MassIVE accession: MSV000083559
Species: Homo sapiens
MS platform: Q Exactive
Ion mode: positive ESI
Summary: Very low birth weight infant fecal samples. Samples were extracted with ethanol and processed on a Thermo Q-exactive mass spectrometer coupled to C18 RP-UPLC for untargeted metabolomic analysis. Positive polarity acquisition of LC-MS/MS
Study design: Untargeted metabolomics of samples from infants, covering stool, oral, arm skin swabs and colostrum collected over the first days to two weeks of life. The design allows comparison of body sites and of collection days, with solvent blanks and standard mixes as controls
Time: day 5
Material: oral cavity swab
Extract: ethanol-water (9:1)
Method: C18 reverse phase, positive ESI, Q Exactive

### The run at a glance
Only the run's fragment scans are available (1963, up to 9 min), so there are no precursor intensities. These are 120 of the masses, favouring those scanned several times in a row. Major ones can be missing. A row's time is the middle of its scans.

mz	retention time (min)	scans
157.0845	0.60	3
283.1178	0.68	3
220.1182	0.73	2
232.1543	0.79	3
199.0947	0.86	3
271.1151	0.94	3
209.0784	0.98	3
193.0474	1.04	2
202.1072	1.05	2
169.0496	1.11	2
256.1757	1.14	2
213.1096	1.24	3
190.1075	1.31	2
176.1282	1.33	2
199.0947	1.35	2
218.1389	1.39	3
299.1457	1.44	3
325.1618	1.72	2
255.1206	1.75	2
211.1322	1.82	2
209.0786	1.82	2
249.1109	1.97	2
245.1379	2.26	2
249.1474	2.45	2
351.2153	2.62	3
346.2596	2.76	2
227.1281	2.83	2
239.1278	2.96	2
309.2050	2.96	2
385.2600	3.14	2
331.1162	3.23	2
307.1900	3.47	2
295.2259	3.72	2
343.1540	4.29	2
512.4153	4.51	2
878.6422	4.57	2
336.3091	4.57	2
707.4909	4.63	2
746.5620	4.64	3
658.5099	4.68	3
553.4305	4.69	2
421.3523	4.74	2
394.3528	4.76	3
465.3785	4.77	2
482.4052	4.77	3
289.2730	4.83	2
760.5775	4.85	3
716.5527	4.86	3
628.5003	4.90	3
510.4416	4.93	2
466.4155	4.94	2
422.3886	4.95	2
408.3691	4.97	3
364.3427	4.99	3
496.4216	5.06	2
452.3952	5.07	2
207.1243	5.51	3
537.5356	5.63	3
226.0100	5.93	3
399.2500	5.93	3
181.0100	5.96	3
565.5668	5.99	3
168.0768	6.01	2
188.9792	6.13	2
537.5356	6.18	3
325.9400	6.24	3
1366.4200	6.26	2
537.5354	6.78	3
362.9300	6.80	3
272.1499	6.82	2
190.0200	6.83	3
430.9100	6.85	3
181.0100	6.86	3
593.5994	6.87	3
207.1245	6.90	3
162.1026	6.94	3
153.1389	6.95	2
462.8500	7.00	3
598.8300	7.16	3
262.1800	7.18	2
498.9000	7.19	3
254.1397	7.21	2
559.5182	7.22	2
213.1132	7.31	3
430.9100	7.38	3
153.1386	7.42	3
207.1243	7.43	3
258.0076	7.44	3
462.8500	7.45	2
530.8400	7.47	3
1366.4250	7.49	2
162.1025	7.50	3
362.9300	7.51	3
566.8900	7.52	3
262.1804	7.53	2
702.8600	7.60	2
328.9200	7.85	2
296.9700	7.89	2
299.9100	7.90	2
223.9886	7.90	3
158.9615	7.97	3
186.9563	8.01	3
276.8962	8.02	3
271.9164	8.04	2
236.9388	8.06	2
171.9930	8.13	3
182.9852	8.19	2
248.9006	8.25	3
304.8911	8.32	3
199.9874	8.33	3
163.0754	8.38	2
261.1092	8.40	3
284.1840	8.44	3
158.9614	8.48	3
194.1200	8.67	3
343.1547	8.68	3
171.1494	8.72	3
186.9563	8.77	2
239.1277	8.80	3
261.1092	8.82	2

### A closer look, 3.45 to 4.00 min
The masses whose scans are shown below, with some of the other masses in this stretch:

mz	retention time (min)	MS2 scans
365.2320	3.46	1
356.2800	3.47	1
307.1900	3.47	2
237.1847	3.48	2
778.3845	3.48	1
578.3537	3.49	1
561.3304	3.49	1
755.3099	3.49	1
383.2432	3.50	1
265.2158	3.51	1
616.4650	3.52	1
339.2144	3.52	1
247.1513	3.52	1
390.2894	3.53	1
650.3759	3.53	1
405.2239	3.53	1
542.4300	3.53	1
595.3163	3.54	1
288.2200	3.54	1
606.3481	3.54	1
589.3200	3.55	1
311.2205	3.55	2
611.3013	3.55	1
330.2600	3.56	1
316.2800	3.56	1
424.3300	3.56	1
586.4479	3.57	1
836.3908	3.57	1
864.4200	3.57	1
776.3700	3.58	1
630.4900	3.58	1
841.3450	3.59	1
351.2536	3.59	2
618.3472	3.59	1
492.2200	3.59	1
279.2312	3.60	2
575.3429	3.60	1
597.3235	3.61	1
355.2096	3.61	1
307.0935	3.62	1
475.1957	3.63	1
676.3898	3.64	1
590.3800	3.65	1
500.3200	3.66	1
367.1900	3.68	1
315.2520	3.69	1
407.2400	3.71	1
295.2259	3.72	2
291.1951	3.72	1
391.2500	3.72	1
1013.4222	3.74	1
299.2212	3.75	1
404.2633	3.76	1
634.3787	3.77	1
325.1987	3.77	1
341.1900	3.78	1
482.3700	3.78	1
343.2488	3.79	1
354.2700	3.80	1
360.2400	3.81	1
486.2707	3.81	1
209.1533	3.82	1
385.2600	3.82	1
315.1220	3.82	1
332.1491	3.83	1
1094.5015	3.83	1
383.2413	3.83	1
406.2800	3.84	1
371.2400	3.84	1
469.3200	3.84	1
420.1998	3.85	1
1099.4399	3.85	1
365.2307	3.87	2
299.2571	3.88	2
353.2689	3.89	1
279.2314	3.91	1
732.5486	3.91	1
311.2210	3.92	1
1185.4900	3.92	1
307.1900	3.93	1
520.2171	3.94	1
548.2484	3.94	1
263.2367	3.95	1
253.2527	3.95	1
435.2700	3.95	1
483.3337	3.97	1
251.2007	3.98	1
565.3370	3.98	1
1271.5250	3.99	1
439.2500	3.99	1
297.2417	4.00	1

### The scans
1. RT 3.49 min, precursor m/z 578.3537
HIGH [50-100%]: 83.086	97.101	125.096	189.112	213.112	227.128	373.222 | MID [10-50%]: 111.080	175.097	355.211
Best ion formula, uncertain: C28H52NO11+.
Annotated peaks: 83.086 C6H11+ | 97.101 C7H13+ | 111.080 C7H11O+ | 125.096 C8H13O+ | 175.097 C8H15O4+ | 189.112 C9H17O4+ | 213.112 C11H17O4+ | 227.128 C12H19O4+ | 355.211 C19H31O6+ | 373.222 C19H33O7+

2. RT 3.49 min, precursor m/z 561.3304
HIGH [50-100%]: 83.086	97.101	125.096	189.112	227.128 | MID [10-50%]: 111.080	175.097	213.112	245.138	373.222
Best ion formula, uncertain: C28H49O11+.
Annotated peaks: 83.086 C6H11+ | 97.101 C7H13+ | 111.080 C7H11O+ | 125.096 C8H13O+ | 175.097 C8H15O4+ | 189.112 C9H17O4+ | 213.112 C11H17O4+ | 227.128 C12H19O4+ | 245.138 C12H21O5+ | 373.222 C19H33O7+

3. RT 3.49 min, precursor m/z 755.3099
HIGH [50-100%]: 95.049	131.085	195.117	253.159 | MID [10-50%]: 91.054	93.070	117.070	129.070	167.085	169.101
Best ion formula, uncertain: C34H52NaO17+. Another ion of the same compound would help confirm this.
Annotated peaks: 91.054 C7H7+ | 93.070 C7H9+ | 95.049 C6H7O+ | 117.070 C9H9+ | 129.070 C10H9+ | 131.085 C10H11+ | 167.085 C13H11+ | 169.101 C13H13+ | 195.117 C15H15+ | 253.159 C18H21O+

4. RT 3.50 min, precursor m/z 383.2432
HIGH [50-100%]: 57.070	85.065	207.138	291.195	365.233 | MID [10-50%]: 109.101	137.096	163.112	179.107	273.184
Tentatively the lipid MG 18:4;O2 (C21H34O6, [M+H]+).
Annotated peaks: 57.070 C4H9+ | 85.065 C5H9O+ | 109.101 C8H13+ | 137.096 C9H13O+ | 163.112 C11H15O+ | 179.107 C11H15O2+ | 207.138 C13H19O2+ | 273.184 C18H25O2+ | 291.195 C18H27O3+ (C3H8O3 lost) | 365.233 C21H33O5+ (H2O lost)

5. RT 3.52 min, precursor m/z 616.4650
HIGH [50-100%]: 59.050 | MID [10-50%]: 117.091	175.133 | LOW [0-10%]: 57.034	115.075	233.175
[M+NH4]+ of C30H62O11, probably PPG (10), CC(O)COC(C)COC(C)COC(C)COC(C)COC(C)COC(C)COC(C)COC(C)COC(C)CO.
Annotated peaks: 57.034 C3H5O+ | 59.050 C3H7O+ | 115.075 C6H11O2+ | 117.091 C6H13O2+ | 175.133 C9H19O3+ | 233.175 C12H25O4+
Ranked candidates for C30H62O11 [M+NH4]+: 81% PPG (10), CC(O)COC(C)COC(C)COC(C)COC(C)COC(C)COC(C)COC(C)COC(C)COC(C)CO | 6% CC(O)COC(C)COC(C)COC(C)COC(C)COCC(C)OCC(C)OCC(C)OCC(C)OCC(C)O | 13% other

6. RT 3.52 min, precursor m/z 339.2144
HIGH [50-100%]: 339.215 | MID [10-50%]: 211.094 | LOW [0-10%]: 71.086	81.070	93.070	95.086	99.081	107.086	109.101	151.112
Likely formula C19H30O5 ([M+H]+, ion C19H31O5+). This scan alone may not settle the call.
Annotated peaks: 71.086 C5H11+ | 81.070 C6H9+ | 93.070 C7H9+ | 95.086 C7H11+ | 99.081 C6H11O+ | 107.086 C8H11+ | 109.101 C8H13+ | 151.112 C10H15O+ | 339.215 C19H31O5+ (precursor)
Ranked candidates for C19H30O5 [M+H]+: 22% idebenone, COC1=C(OC)C(=O)C(CCCCCCCCCCO)=C(C)C1=O | 78% other

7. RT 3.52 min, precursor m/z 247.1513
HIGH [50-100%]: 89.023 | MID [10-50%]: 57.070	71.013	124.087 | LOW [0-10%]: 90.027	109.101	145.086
Small ions: 57.070 C4H9+.

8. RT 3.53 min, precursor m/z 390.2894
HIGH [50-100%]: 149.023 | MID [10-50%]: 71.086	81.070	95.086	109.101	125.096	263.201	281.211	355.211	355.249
Small ions: 109.101 C8H13+, 95.086 C7H11+, 81.070 C6H9+, 71.086 C5H11+.

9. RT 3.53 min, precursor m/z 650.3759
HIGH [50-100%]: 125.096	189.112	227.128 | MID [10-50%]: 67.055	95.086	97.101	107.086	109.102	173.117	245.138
Best ion formula, uncertain: C31H56NO13+.
Annotated peaks: 67.055 C5H7+ | 95.086 C7H11+ | 97.101 C7H13+ | 107.086 C8H11+ | 109.102 C8H13+ | 125.096 C8H13O+ | 173.117 C9H17O3+ | 189.112 C9H17O4+ | 227.128 C12H19O4+ | 245.138 C12H21O5+

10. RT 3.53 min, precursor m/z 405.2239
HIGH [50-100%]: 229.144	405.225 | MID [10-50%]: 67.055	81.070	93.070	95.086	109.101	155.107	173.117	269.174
Comes out with scan 4, and together they fit one molecule, C21H34O6, as [M+H]+ there and [M+Na]+ here. The ion is then C21H34NaO6+.
Annotated peaks: 67.055 C5H7+ | 81.070 C6H9+ | 93.070 C7H9+ | 95.086 C7H11+ | 109.101 C8H13+ | 155.107 C9H15O2+ | 173.117 C9H17O3+ | 229.144 C12H21O4+ | 269.174 C15H25O4+ | 405.225 C21H34NaO6+ (precursor)

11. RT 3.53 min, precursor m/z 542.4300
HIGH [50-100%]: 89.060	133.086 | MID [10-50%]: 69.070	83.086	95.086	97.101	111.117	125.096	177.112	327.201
Likely formula C27H56O9 ([M+NH4]+, ion C27H60NO9+).
Annotated peaks: 69.070 C5H9+ | 83.086 C6H11+ | 89.060 C4H9O2+ | 95.086 C7H11+ | 97.101 C7H13+ | 111.117 C8H15+ | 125.096 C8H13O+ | 133.086 C6H13O3+ | 177.112 C8H17O4+ | 327.201 C14H31O8+
Ranked candidates for C27H56O9 [M+NH4]+: 9% CCCCCCCCCCCC(O)COCCOCCOCCOCCOCCOCCOCCO (in silico) | 5% CCCCCCCCCCCCOCOCCOCCOCCOCCOCCOCCOCCO | 86% other

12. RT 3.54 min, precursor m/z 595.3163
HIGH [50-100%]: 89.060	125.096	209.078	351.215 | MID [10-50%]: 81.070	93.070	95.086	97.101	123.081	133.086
Small ions: 97.101 C7H13+, 95.086 C7H11+, 93.070 C7H9+, 89.060 C4H9O2+, 81.070 C6H9+.

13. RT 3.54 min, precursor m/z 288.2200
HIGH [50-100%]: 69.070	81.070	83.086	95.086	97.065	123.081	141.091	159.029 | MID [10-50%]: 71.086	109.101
Small ions: 109.101 C8H13+, 95.086 C7H11+, 83.086 C6H11+, 81.070 C6H9+, 71.086 C5H11+, 69.070 C5H9+.

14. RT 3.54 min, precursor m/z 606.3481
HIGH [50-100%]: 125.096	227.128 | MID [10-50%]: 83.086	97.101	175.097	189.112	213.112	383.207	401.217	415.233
Best ion formula, uncertain: C29H52NO12+.
Annotated peaks: 83.086 C6H11+ | 97.101 C7H13+ | 125.096 C8H13O+ | 175.097 C8H15O4+ | 189.112 C9H17O4+ | 213.112 C11H17O4+ | 227.128 C12H19O4+ | 383.207 C20H31O7+ | 401.217 C20H33O8+ | 415.233 C21H35O8+

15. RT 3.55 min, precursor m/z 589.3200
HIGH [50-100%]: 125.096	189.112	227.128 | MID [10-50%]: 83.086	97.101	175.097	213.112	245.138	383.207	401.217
Best ion formula, uncertain: C29H49O12+.
Annotated peaks: 83.086 C6H11+ | 97.101 C7H13+ | 125.096 C8H13O+ | 175.097 C8H15O4+ | 189.112 C9H17O4+ | 213.112 C11H17O4+ | 227.128 C12H19O4+ | 245.138 C12H21O5+ | 383.207 C20H31O7+ | 401.217 C20H33O8+

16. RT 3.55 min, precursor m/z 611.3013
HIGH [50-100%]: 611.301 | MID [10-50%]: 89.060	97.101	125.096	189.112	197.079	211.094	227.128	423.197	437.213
Best ion formula, uncertain: C29H48NaO12+.
Annotated peaks: 89.060 C4H9O2+ | 97.101 C7H13+ | 125.096 C8H13O+ | 189.112 C9H17O4+ | 197.079 C8H14NaO4+ | 211.094 C9H16NaO4+ | 227.128 C12H19O4+ | 423.197 C20H32NaO8+ | 437.213 C21H34NaO8+ | 611.301 C29H48NaO12+ (precursor)

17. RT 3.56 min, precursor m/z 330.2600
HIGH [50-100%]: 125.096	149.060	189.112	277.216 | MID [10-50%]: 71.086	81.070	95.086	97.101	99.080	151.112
Small ions: 97.101 C7H13+, 95.086 C7H11+, 81.070 C6H9+, 71.086 C5H11+.

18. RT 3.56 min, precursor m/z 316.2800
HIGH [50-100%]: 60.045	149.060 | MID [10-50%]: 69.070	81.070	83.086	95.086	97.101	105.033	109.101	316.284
Small ions: 109.101 C8H13+, 97.101 C7H13+, 95.086 C7H11+, 83.086 C6H11+, 81.070 C6H9+, 69.070 C5H9+, 60.045 C2H6NO+.

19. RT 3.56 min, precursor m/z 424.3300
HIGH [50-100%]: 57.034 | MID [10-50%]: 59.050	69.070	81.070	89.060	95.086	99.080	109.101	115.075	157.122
Likely formula C21H42O7 ([M+NH4]+, ion C21H46NO7+).
Annotated peaks: 57.034 C3H5O+ | 59.050 C3H7O+ | 69.070 C5H9+ | 81.070 C6H9+ | 89.060 C4H9O2+ | 95.086 C7H11+ | 99.080 C6H11O+ | 109.101 C8H13+ | 115.075 C6H11O2+ | 157.122 C9H17O2+
Ranked candidates for C21H42O7 [M+NH4]+: 43% C=CCOCC(C)OCC(C)OCC(C)OCC(C)OCC(C)OCC(C)O | 8% 1,5,9,13,17,21,25-heptaoxacyclooctacosane, C1COCCCOCCCOCCCOCCCOCCCOCCCOC1 | 49% other

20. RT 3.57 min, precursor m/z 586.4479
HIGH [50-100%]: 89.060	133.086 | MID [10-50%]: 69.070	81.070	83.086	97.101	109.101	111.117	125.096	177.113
Likely formula C29H60O10 ([M+NH4]+, ion C29H64NO10+).
Annotated peaks: 69.070 C5H9+ | 81.070 C6H9+ | 83.086 C6H11+ | 89.060 C4H9O2+ | 97.101 C7H13+ | 109.101 C8H13+ | 111.117 C8H15+ | 125.096 C8H13O+ | 133.086 C6H13O3+ | 177.113 C8H17O4+
Ranked candidates for C29H60O10 [M+NH4]+: 11% CCCCCCCCCCCC(O)COCCOCCOCCOCCOCCOCCOCCOCCO (in silico) | 5% CCCCCCCCCCCOCCOCCOCCOCCOCCOCCOCCOCCOCCO | 84% other

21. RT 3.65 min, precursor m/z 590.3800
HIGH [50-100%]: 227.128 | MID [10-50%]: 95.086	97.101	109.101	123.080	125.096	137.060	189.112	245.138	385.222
Ranked ion formulas (unconfirmed): C32H52N3O7+ 0.10. Small ions: 109.101 C8H13+, 97.101 C7H13+, 95.086 C7H11+.

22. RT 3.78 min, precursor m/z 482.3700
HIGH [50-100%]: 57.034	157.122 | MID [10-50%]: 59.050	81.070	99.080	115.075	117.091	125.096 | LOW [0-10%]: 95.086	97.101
Likely formula C24H48O8 ([M+NH4]+, ion C24H52NO8+).
Annotated peaks: 57.034 C3H5O+ | 59.050 C3H7O+ | 81.070 C6H9+ | 95.086 C7H11+ | 97.101 C7H13+ | 99.080 C6H11O+ | 115.075 C6H11O2+ | 117.091 C6H13O2+ | 125.096 C8H13O+ | 157.122 C9H17O2+
Ranked candidates for C24H48O8 [M+NH4]+: 10% C=CCOCC(C)OCC(C)OCC(C)OCC(C)OCC(C)OCC(C)OCC(C)O (in silico) | 8% 1,5,9,13,17,21,25,29-octaoxacyclodotriacontane, C1COCCCOCCCOCCCOCCCOCCCOCCCOCCCOC1 | 82% other

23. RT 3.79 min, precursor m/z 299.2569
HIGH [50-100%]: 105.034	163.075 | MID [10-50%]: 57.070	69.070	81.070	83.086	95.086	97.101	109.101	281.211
Ion formula C18H35O3+; adduct and structure open.

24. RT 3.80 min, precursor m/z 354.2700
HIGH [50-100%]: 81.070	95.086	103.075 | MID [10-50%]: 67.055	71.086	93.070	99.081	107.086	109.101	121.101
Best ion formula, uncertain: C21H37O4+. What was isolated is the M+1 isotope of that ion.

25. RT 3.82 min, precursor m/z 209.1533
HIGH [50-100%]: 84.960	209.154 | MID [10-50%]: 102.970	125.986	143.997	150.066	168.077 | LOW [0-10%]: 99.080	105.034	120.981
Likely formula C13H20O2 ([M+H]+, ion C13H21O2+). Some main peaks are unassigned, so the spectrum may be mixed.

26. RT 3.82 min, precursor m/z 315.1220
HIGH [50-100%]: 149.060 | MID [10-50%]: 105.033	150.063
[M+H]+ of C18H18O5, probably Diethylene glycol dibenzoate, O=C(OCCOCCOC(=O)c1ccccc1)c1ccccc1.
Annotated peaks: 105.033 C7H5O+ benzoyl | 149.060 C9H9O2+
Ranked candidates for C18H18O5 [M+H]+: 84% Diethylene glycol dibenzoate, O=C(OCCOCCOC(=O)c1ccccc1)c1ccccc1 | 16% other

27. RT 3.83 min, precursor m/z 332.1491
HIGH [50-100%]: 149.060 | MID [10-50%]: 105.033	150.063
Tentatively Diethylene glycol dibenzoate, O=C(OCCOCCOC(=O)c1ccccc1)c1ccccc1 (C18H18O5, [M+NH4]+).
Annotated peaks: 105.033 C7H5O+ | 149.060 C9H9O2+
Ranked candidates for C18H18O5 [M+NH4]+: 70% Diethylene glycol dibenzoate, O=C(OCCOCCOC(=O)c1ccccc1)c1ccccc1 | 30% other

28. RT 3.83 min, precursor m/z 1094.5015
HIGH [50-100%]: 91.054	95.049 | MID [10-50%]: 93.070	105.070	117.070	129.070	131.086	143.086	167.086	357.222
Small ions: 143.086 C11H11+, 131.086 C10H11+, 129.070 C10H9+, 117.070 C9H9+, 105.070 C8H9+, 93.070 C7H9+, 91.054 C7H7+.

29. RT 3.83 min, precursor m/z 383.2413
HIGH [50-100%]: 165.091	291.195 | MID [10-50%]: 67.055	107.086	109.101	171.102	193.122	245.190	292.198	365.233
Best ion formula, uncertain: C21H35O6+. This scan alone may not settle the call.
Annotated peaks: 67.055 C5H7+ | 107.086 C8H11+ | 109.101 C8H13+ | 165.091 C10H13O2+ | 171.102 C9H15O3+ | 193.122 C12H17O2+ | 245.190 C17H25O+ | 291.195 C18H27O3+ (C3H8O3 lost) | 365.233 C21H33O5+ (H2O lost)

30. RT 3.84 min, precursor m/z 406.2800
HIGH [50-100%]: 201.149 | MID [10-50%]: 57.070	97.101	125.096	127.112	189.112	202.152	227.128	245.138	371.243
Best ion formula, uncertain: C20H40NO7+.
Annotated peaks: 57.070 C4H9+ | 97.101 C7H13+ | 125.096 C8H13O+ | 127.112 C8H15O+ | 189.112 C9H17O4+ | 201.149 C11H21O3+ | 245.138 C12H21O5+ | 371.243 C20H35O6+ (H2O + NH3 lost)

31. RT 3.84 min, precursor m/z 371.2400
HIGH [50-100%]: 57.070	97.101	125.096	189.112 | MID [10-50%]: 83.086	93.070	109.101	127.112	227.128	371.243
Best ion formula, uncertain: C20H35O6+.
Annotated peaks: 57.070 C4H9+ | 83.086 C6H11+ | 93.070 C7H9+ | 97.101 C7H13+ | 109.101 C8H13+ | 125.096 C8H13O+ | 127.112 C8H15O+ | 189.112 C9H17O4+ | 227.128 C12H19O4+ | 371.243 C20H35O6+ (precursor)

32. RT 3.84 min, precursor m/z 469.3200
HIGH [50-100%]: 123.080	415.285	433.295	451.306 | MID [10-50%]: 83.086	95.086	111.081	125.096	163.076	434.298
Best ion formula, uncertain: C23H49O7S+. This scan alone may not settle the call.
Annotated peaks: 83.086 C6H11+ | 95.086 C7H11+ | 111.081 C7H11O+ | 123.080 C8H11O+ | 125.096 C8H13O+ | 163.076 C10H11O2+
Ranked candidates for C23H48O7S [M+H]+: 30% OCCOCCOCCOCCOCCOCCOCCCCCCCCCCCS | 3% CCCCCCCCCCC(S)OCCOCCOCCOCCOCCOCCO | 67% other

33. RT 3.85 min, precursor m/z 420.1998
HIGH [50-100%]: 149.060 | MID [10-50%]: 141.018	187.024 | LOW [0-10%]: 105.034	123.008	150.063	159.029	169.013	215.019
[M+NH4]+ of C22H26O7, probably 2-[2-[2-(2-benzoyloxyethoxy)ethoxy]ethoxy]ethyl benzoate, O=C(OCCOCCOCCOCCOC(=O)c1ccccc1)c1ccccc1.
Annotated peaks: 105.034 C7H5O+ benzoyl | 141.018 C6H5O4+ | 149.060 C9H9O2+ | 159.029 C6H7O5+ | 169.013 C7H5O5+ | 187.024 C7H7O6+ | 215.019 C8H7O7+
Ranked candidates for C22H26O7 [M+NH4]+: 74% 2-[2-[2-(2-benzoyloxyethoxy)ethoxy]ethoxy]ethyl benzoate, O=C(OCCOCCOCCOCCOC(=O)c1ccccc1)c1ccccc1 | 26% other

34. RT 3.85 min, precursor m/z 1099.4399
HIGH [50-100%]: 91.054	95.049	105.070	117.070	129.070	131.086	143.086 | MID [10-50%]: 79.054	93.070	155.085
Small ions: 155.085 C12H11+, 143.086 C11H11+, 131.086 C10H11+, 129.070 C10H9+, 117.070 C9H9+, 105.070 C8H9+, 93.070 C7H9+, 91.054 C7H7+, 79.054 C6H7+.

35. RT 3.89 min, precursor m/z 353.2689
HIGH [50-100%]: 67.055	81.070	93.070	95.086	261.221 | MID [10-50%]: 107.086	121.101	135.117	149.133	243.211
Tentatively the lipid MG 18:3 (C21H36O4, [M+H]+).
Annotated peaks: 67.055 C5H7+ | 81.070 C6H9+ | 93.070 C7H9+ | 95.086 C7H11+ | 107.086 C8H11+ | 121.101 C9H13+ | 135.117 C10H15+ | 149.133 C11H17+ | 243.211 C18H27+ | 261.221 C18H29O+ (C3H8O3 lost)

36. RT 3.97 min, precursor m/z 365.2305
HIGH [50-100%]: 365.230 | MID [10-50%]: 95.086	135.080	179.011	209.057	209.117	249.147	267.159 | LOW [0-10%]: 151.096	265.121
Best ion formula, uncertain: C21H33O5+. This scan alone may not settle the call.
Annotated peaks: 95.086 C7H11+ | 135.080 C9H11O+ | 151.096 C6H15O4+ | 209.117 C12H17O3+ | 267.159 C15H23O4+ (C6H10O lost) | 365.230 C21H33O5+ (precursor)

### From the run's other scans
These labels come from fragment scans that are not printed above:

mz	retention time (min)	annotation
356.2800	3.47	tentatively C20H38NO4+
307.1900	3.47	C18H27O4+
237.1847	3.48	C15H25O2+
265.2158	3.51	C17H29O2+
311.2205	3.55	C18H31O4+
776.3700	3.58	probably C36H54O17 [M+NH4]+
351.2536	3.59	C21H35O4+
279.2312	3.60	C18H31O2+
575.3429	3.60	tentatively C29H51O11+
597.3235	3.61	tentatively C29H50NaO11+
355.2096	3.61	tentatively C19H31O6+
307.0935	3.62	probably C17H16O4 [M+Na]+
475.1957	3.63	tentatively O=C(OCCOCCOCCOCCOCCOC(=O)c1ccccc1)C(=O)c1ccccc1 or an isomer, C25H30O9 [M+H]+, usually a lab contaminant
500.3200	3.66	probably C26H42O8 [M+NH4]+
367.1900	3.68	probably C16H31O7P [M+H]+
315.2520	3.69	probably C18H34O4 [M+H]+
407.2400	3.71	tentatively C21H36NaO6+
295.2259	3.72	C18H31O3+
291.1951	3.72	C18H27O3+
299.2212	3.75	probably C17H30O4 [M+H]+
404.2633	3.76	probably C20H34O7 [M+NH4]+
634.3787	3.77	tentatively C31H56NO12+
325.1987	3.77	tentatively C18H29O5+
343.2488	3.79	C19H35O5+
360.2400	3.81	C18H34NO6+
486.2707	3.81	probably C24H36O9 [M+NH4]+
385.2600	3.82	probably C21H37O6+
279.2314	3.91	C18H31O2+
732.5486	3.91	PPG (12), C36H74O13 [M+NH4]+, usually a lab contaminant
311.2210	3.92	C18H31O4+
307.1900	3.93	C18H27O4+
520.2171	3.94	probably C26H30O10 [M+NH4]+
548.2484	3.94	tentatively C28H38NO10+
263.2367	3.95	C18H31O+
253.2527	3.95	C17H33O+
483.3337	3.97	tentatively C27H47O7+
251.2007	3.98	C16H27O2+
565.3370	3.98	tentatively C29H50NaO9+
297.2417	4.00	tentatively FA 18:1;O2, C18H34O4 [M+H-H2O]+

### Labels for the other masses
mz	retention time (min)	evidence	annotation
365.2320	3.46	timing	probably [M+H-H2O]+ of the molecule that gives 383.2432 (tentatively MG 18:4;O2)
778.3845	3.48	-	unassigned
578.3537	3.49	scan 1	tentatively C28H52NO11+
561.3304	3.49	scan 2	tentatively C28H49O11+
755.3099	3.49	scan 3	tentatively C34H52NaO17+
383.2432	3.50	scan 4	tentatively MG 18:4;O2, C21H34O6 [M+H]+
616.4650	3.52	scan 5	likely PPG (10), C30H62O11 [M+NH4]+, usually a lab contaminant
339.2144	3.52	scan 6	probably C19H30O5 [M+H]+
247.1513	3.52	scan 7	unassigned
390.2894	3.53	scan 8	unassigned
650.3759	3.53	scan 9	tentatively C31H56NO13+
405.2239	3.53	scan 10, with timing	probably [M+Na]+ of the molecule that gives 383.2432 (tentatively MG 18:4;O2)
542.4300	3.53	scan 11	probably C27H56O9 [M+NH4]+
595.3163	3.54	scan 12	unassigned
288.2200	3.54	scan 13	unassigned
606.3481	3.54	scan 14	tentatively C29H52NO12+
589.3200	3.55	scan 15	tentatively C29H49O12+
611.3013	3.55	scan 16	tentatively C29H48NaO12+
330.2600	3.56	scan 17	unassigned
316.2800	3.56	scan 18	unassigned
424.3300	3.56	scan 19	probably C21H42O7 [M+NH4]+
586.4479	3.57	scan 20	probably C29H60O10 [M+NH4]+
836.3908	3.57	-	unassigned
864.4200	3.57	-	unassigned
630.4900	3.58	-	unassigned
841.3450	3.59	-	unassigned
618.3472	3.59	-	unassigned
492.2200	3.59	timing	probably [M+NH4]+ of the molecule that gives 475.1957 (C25H30O9), usually a lab contaminant
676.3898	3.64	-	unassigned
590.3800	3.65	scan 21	unassigned
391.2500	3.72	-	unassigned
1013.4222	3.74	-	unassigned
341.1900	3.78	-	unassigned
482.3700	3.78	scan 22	probably C24H48O8 [M+NH4]+
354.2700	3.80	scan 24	perhaps an isotope peak of C21H37O4+
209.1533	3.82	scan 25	probably C13H20O2 [M+H]+ (the spectrum may be mixed)
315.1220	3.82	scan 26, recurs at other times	likely Diethylene glycol dibenzoate, C18H18O5 [M+H]+, usually a lab contaminant (perhaps background, or a peak's tail)
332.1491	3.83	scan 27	tentatively Diethylene glycol dibenzoate, C18H18O5 [M+NH4]+, usually a lab contaminant
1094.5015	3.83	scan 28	unassigned
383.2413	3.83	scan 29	tentatively C21H35O6+
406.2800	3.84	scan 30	tentatively C20H40NO7+
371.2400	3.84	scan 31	tentatively C20H35O6+
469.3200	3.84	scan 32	tentatively C23H49O7S+
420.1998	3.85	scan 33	likely 2-[2-[2-(2-benzoyloxyethoxy)ethoxy]ethoxy]ethyl benzoate, C22H26O7 [M+NH4]+, usually a lab contaminant
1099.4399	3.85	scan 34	unassigned
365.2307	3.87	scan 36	tentatively C21H33O5+
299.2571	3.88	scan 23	probably C18H35O3+
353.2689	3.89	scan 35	tentatively MG 18:3, C21H36O4 [M+H]+
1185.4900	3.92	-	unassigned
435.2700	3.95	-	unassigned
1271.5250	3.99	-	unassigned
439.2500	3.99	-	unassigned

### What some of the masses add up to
- At 3.50 min, 3 masses probably come from one molecule, tentatively MG 18:4;O2 (C21H34O6): 383.2432 [M+H]+, 405.2239 [M+Na]+ and 365.2320 [M+H-H2O]+.
- At 3.63 min, 2 masses probably come from one molecule, tentatively O=C(OCCOCCOCCOCCOCCOC(=O)c1ccccc1)C(=O)c1ccccc1 or an isomer (C25H30O9), usually a lab contaminant: 475.1957 [M+H]+ and 492.2200 [M+NH4]+.